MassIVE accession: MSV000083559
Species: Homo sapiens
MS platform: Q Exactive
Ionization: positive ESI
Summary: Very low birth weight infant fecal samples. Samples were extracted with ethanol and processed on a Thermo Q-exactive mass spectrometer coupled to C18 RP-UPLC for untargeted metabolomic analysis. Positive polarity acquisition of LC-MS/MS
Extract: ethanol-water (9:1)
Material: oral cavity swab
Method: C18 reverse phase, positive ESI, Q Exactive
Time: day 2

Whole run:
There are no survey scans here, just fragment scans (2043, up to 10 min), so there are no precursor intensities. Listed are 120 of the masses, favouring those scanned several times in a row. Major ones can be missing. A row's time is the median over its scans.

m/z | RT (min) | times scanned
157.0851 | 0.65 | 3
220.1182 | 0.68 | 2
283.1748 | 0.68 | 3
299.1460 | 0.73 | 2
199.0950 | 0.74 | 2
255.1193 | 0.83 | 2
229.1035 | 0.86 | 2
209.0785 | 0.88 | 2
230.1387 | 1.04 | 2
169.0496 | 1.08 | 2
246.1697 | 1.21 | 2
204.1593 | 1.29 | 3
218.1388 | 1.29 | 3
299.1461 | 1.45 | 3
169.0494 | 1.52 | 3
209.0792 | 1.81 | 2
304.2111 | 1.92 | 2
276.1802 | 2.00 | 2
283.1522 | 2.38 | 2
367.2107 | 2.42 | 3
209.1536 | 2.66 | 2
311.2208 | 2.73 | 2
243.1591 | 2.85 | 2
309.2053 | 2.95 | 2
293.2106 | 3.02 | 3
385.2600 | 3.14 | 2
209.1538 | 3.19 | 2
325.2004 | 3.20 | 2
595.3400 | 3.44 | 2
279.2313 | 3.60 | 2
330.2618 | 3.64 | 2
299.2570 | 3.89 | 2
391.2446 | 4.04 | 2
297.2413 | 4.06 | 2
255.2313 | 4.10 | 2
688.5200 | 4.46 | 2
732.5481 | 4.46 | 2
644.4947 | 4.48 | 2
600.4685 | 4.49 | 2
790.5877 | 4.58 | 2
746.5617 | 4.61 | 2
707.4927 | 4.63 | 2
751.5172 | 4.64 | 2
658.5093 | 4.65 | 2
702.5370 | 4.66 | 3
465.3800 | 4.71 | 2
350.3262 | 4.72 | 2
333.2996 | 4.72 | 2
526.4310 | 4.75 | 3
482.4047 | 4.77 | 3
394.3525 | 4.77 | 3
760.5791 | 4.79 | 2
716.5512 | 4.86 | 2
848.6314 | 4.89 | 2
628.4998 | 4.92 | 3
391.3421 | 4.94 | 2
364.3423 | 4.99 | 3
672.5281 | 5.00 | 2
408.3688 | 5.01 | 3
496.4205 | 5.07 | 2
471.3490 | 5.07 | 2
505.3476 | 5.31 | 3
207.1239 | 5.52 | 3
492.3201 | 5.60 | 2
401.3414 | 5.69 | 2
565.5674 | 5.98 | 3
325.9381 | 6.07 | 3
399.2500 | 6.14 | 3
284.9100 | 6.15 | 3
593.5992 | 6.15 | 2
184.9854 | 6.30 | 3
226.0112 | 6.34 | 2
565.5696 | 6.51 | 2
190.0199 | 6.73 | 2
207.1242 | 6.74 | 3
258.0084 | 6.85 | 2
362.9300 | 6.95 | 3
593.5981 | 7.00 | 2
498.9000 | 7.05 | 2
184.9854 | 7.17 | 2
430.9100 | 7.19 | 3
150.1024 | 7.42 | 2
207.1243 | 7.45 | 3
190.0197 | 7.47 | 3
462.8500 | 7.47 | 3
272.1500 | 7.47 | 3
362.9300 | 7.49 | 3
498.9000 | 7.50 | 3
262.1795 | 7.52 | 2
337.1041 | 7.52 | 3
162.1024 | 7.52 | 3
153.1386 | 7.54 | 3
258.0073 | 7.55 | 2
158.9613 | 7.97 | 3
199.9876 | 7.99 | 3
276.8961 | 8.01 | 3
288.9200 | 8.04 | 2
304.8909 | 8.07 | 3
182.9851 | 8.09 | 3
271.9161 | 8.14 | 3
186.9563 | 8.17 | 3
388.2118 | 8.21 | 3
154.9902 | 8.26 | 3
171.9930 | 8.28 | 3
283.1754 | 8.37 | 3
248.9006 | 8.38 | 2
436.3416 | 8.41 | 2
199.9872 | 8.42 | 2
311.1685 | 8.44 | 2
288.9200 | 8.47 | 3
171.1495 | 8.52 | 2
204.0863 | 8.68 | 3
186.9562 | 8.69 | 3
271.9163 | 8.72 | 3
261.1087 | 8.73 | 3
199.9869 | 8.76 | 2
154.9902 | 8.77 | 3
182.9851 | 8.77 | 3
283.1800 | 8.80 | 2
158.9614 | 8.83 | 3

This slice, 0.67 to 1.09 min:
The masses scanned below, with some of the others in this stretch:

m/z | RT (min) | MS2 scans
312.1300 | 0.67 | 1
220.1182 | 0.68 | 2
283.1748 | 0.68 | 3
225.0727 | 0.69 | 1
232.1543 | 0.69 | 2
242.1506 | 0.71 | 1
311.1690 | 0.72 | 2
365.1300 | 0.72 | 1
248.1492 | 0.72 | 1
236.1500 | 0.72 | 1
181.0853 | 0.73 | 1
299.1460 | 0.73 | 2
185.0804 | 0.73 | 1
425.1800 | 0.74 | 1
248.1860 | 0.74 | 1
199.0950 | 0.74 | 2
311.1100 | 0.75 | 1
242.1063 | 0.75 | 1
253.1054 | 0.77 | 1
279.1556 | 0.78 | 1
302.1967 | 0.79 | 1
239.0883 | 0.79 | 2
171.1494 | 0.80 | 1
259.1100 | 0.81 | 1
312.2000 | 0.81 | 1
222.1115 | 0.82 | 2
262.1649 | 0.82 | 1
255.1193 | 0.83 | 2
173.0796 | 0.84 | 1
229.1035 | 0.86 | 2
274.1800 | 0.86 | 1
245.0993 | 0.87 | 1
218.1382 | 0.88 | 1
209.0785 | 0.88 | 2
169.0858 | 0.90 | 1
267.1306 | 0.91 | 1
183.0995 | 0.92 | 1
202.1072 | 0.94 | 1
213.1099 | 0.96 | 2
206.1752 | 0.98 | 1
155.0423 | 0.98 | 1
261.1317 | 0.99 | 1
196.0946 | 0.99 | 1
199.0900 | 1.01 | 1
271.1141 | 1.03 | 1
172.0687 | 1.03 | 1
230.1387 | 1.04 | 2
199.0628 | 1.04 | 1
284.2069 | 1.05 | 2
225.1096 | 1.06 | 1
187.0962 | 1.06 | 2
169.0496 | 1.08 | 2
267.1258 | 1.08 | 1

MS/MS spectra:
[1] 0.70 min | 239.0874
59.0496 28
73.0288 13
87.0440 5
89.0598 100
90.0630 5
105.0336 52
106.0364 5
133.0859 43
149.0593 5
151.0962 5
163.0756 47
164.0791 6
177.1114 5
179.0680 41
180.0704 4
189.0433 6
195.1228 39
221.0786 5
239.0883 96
By mass alone: 89.0598 C4H9O2+, 73.0288 C3H5O2+. Possible markers: 89.0598 (polyethylene glycol unit). Formula: undetermined. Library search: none.

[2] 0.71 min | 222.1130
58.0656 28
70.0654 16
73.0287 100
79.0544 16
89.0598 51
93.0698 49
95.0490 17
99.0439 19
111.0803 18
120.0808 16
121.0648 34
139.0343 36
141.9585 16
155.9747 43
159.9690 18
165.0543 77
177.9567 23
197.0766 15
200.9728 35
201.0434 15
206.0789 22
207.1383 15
Likely formula C12H15NO3 ([M+H]+, ion C12H16NO3+). Estimated probability 0.74.
Peaks: 165.0543 = C9H9O3+; 121.0648 = C8H9O+; 120.0808 = C8H10N+; 111.0803 = C7H11O+; 99.0439 = C5H7O2+; 95.0490 = C6H7O+; 93.0698 = C7H9+; 79.0544 = C6H7+; 73.0287 = C3H5O2+; 70.0654 = C4H8N+; 58.0656 = C3H8N+

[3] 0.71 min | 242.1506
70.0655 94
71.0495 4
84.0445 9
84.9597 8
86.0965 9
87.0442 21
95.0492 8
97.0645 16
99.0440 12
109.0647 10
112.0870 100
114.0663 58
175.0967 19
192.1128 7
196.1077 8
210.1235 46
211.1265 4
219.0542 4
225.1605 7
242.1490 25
Precursor loses CH4O to 210.1235. By mass alone: 87.0442 C4H7O2+, 86.0965 C5H12N+, 84.0445 C4H6NO+, 70.0655 C4H8N+. Possible markers: 70.0655 (proline immonium). Tentative formulas, best first: C11H20N3O3+, score 0.08. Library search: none.

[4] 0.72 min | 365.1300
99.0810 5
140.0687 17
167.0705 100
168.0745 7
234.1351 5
By mass alone: 99.0810 C6H11O+. Tentative formulas, best first: C12H21N4O9+, score 0.10. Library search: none.

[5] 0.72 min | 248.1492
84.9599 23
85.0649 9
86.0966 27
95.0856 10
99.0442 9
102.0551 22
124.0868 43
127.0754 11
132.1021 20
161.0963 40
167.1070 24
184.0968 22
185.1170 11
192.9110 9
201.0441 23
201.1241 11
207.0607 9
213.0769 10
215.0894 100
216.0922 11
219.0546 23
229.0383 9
Best ion formula, uncertain: C11H22NO5+. A better scan would help confirm this.

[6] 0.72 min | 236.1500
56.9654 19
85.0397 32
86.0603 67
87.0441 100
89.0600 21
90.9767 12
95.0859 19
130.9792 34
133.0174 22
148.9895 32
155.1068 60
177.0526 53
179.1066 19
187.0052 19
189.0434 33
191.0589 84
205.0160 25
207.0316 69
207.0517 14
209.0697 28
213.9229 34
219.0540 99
Best ion formula, uncertain: C10H22NO5+. Some main peaks are unassigned, so the spectrum may be mixed.

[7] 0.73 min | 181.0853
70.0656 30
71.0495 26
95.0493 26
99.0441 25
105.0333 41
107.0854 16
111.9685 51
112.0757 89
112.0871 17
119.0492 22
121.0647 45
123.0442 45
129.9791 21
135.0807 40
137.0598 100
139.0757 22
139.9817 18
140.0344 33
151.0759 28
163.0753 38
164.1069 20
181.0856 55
Precursor loses H2O to 163.0753, CH2O to 151.0759, CH2O2 to 135.0807, C2H4O2 to 121.0647. By mass alone: 107.0854 C8H11+, 70.0656 C4H8N+. Possible markers: 70.0656 (proline immonium). Formula: undetermined. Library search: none.

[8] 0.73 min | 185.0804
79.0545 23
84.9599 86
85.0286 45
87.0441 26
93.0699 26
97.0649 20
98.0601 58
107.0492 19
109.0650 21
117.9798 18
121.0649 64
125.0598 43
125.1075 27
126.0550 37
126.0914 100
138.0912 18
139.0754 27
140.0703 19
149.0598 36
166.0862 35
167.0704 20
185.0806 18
Composition C9H13O4+; not identified further.

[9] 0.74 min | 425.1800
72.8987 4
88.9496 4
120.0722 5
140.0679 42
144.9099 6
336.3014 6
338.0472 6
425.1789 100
Best ion formula, uncertain: C19H30NaO9+. Another ion of the same compound would help confirm this.

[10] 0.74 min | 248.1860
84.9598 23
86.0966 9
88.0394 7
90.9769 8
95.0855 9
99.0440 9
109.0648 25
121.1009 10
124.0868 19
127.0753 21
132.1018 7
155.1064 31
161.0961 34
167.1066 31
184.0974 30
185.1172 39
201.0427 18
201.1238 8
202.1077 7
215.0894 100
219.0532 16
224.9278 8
Likely formula C12H22O4 ([M+NH4]+, ion C12H26NO4+). Some main peaks are unassigned, so the spectrum may be mixed.

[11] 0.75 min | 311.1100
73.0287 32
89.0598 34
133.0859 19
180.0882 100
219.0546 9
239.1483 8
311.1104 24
By mass alone: 89.0598 C4H9O2+, 73.0287 C3H5O2+. Possible markers: 89.0598 (polyethylene glycol unit). Formula: undetermined. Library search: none.

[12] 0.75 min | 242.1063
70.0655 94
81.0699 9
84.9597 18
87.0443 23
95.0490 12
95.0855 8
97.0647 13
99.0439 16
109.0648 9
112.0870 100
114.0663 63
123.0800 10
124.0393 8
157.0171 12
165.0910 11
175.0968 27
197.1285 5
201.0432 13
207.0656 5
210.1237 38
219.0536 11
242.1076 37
By mass alone: 95.0855 C7H11+, 81.0699 C6H9+, 70.0655 C4H8N+. Possible markers: 70.0655 (proline immonium). Formula: undetermined. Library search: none.

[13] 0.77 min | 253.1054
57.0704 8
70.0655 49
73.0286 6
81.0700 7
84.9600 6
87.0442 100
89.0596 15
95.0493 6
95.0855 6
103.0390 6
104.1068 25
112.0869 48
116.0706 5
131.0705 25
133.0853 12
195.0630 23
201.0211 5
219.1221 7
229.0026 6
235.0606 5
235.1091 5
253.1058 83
Precursor loses C2H8NO4P to 112.0869. By mass alone: 116.0706 C5H10NO2+, 104.1068 C5H14NO+, 103.0390 C4H7O3+, 95.0855 C7H11+, 89.0596 C4H9O2+, 87.0442 C4H7O2+, 81.0700 C6H9+, 73.0286 C3H5O2+, 70.0655 C4H8N+, 57.0704 C4H9+. Possible markers: 104.1068 (choline), 70.0655 (proline immonium). Tentative formulas, best first: C7H18N4O4P+, score 0.10. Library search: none.

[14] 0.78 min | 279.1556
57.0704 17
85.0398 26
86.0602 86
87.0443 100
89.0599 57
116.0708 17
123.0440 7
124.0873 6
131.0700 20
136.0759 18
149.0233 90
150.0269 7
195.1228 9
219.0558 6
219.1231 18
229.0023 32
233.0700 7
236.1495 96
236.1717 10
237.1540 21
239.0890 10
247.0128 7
Precursor loses HNCO to 236.1495. By mass alone: 116.0708 C5H10NO2+, 89.0599 C4H9O2+, 87.0443 C4H7O2+, 86.0602 C4H8NO+, 85.0398 C3H5N2O+, 57.0704 C4H9+. Possible markers: 89.0599 (polyethylene glycol unit). Formula: undetermined. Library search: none.

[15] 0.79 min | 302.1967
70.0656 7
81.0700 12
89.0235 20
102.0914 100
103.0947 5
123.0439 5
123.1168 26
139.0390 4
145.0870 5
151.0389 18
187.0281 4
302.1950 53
[M+H]+ of C15H27NO5; best candidate, uncertain: CC1(C)CC(OC(=O)CCC(=O)O)CC(C)(C)N1CCO. Estimated probability 0.60.
Peaks: 302.1950 = precursor; 151.0389 = C8H7O3+; 145.0870 = C7H13O3+; 139.0390 = C7H7O3+; 123.1168 = C9H15+; 123.0439 = C7H7O2+; 102.0914 = C5H12NO+; 89.0235 = C3H5O3+; 81.0700 = C6H9+; 70.0656 = C4H8N+
Ranked candidates for C15H27NO5 [M+H]+: CC1(C)CC(OC(=O)CCC(=O)O)CC(C)(C)N1CCO: 60%; CC1(C)CC(O)CC(C)(C)N1CCOC(=O)CCC(=O)O: 5%; CCON1C(C)(C)CC(OC(=O)CCC(=O)O)CC1(C)C: 4%; CC(O)N1C(C)(C)CC(OC(=O)CCC(=O)O)CC1(C)C: 3%; other: 28%

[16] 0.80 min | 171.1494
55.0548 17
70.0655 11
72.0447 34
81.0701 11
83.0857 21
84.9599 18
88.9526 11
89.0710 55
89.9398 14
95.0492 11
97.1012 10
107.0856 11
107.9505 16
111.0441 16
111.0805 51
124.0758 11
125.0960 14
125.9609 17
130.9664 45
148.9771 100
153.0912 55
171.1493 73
Best ion formula, uncertain: C9H19N2O+. Some main peaks are unassigned, so the spectrum may be mixed.

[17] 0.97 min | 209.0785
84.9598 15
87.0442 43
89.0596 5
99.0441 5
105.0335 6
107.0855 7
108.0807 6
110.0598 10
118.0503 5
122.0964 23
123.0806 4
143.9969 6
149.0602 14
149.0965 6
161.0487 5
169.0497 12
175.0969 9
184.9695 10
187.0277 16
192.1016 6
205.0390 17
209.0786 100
Best ion formula, uncertain: C9H14NaO4+.

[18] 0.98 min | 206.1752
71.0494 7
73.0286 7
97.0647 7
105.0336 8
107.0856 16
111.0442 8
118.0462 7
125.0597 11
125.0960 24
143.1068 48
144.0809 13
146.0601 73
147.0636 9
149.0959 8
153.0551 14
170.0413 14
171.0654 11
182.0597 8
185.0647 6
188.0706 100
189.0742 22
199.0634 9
Composition C10H24NO3+; not identified further. A better scan would help confirm this. Some main peaks are unassigned, so the spectrum may be mixed.

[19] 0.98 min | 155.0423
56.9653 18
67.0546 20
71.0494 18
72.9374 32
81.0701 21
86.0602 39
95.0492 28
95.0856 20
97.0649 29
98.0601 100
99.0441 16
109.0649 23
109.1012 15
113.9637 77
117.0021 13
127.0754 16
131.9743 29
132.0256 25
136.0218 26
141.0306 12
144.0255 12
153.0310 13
By mass alone: 86.0602 C4H8NO+. Formula: undetermined. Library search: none.

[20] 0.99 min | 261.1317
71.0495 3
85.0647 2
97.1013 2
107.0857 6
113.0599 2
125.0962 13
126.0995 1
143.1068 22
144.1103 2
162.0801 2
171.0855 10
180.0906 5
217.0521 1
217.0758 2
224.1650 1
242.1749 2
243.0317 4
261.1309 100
By mass alone: 107.0857 C8H11+, 97.1013 C7H13+. Formula: undetermined. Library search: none.

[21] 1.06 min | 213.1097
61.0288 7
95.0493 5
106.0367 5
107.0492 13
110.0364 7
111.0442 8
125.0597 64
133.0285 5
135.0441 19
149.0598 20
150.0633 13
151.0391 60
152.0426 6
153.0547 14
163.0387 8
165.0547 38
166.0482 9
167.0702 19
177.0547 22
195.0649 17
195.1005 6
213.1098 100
Best ion formula, uncertain: C9H18NaO4+. This spectrum alone may not be enough to confirm it. Some main peaks are unassigned, so the spectrum may be mixed.

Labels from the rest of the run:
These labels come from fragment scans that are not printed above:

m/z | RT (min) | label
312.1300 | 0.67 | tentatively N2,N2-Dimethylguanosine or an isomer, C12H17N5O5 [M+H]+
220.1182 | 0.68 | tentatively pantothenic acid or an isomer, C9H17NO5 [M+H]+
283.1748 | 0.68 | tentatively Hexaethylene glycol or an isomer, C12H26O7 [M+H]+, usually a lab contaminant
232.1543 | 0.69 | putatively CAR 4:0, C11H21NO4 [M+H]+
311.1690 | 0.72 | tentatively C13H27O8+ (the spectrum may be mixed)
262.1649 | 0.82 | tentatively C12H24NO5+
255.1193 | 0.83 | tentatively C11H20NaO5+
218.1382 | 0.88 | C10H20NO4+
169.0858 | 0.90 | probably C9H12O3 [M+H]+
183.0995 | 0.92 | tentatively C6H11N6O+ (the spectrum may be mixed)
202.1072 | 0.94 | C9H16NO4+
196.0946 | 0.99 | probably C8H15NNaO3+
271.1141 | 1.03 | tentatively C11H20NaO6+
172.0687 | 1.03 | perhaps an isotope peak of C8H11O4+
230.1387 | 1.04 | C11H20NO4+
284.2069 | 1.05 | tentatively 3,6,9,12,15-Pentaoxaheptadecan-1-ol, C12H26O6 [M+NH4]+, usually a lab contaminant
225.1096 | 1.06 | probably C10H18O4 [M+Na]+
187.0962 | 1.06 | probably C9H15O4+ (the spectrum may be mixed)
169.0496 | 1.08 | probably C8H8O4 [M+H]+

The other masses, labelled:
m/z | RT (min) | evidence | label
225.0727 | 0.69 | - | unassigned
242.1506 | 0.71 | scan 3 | unassigned
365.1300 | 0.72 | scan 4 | unassigned
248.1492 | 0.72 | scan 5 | tentatively C11H22NO5+
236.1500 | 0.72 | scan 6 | tentatively C10H22NO5+ (the spectrum may be mixed)
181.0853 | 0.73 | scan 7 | unassigned
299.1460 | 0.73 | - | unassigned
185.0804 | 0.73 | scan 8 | probably C9H13O4+
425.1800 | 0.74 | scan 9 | tentatively C19H30NaO9+
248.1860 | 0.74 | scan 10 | probably C12H22O4 [M+NH4]+ (the spectrum may be mixed)
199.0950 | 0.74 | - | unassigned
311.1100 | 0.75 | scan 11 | unassigned
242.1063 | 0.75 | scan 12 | unassigned
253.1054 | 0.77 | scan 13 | unassigned
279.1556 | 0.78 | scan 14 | unassigned
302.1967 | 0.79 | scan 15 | tentatively CC1(C)CC(OC(=O)CCC(=O)O)CC(C)(C)N1CCO, C15H27NO5 [M+H]+, usually a lab contaminant
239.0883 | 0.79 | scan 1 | unassigned
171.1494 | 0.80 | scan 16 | tentatively C9H19N2O+ (the spectrum may be mixed)
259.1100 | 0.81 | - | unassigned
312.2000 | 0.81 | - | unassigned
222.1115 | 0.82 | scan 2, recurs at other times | probably C12H15NO3 [M+H]+ (perhaps background, or a peak's tail)
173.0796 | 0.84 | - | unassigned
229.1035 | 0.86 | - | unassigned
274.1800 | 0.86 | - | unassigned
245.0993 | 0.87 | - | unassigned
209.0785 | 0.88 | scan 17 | tentatively C9H14NaO4+
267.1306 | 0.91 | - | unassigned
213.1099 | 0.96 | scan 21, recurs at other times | tentatively C9H18NaO4+ (the spectrum may be mixed) (perhaps background, or a peak's tail)
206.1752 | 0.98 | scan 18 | probably C10H24NO3+ (the spectrum may be mixed)
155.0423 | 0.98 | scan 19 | unassigned
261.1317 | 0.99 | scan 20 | unassigned
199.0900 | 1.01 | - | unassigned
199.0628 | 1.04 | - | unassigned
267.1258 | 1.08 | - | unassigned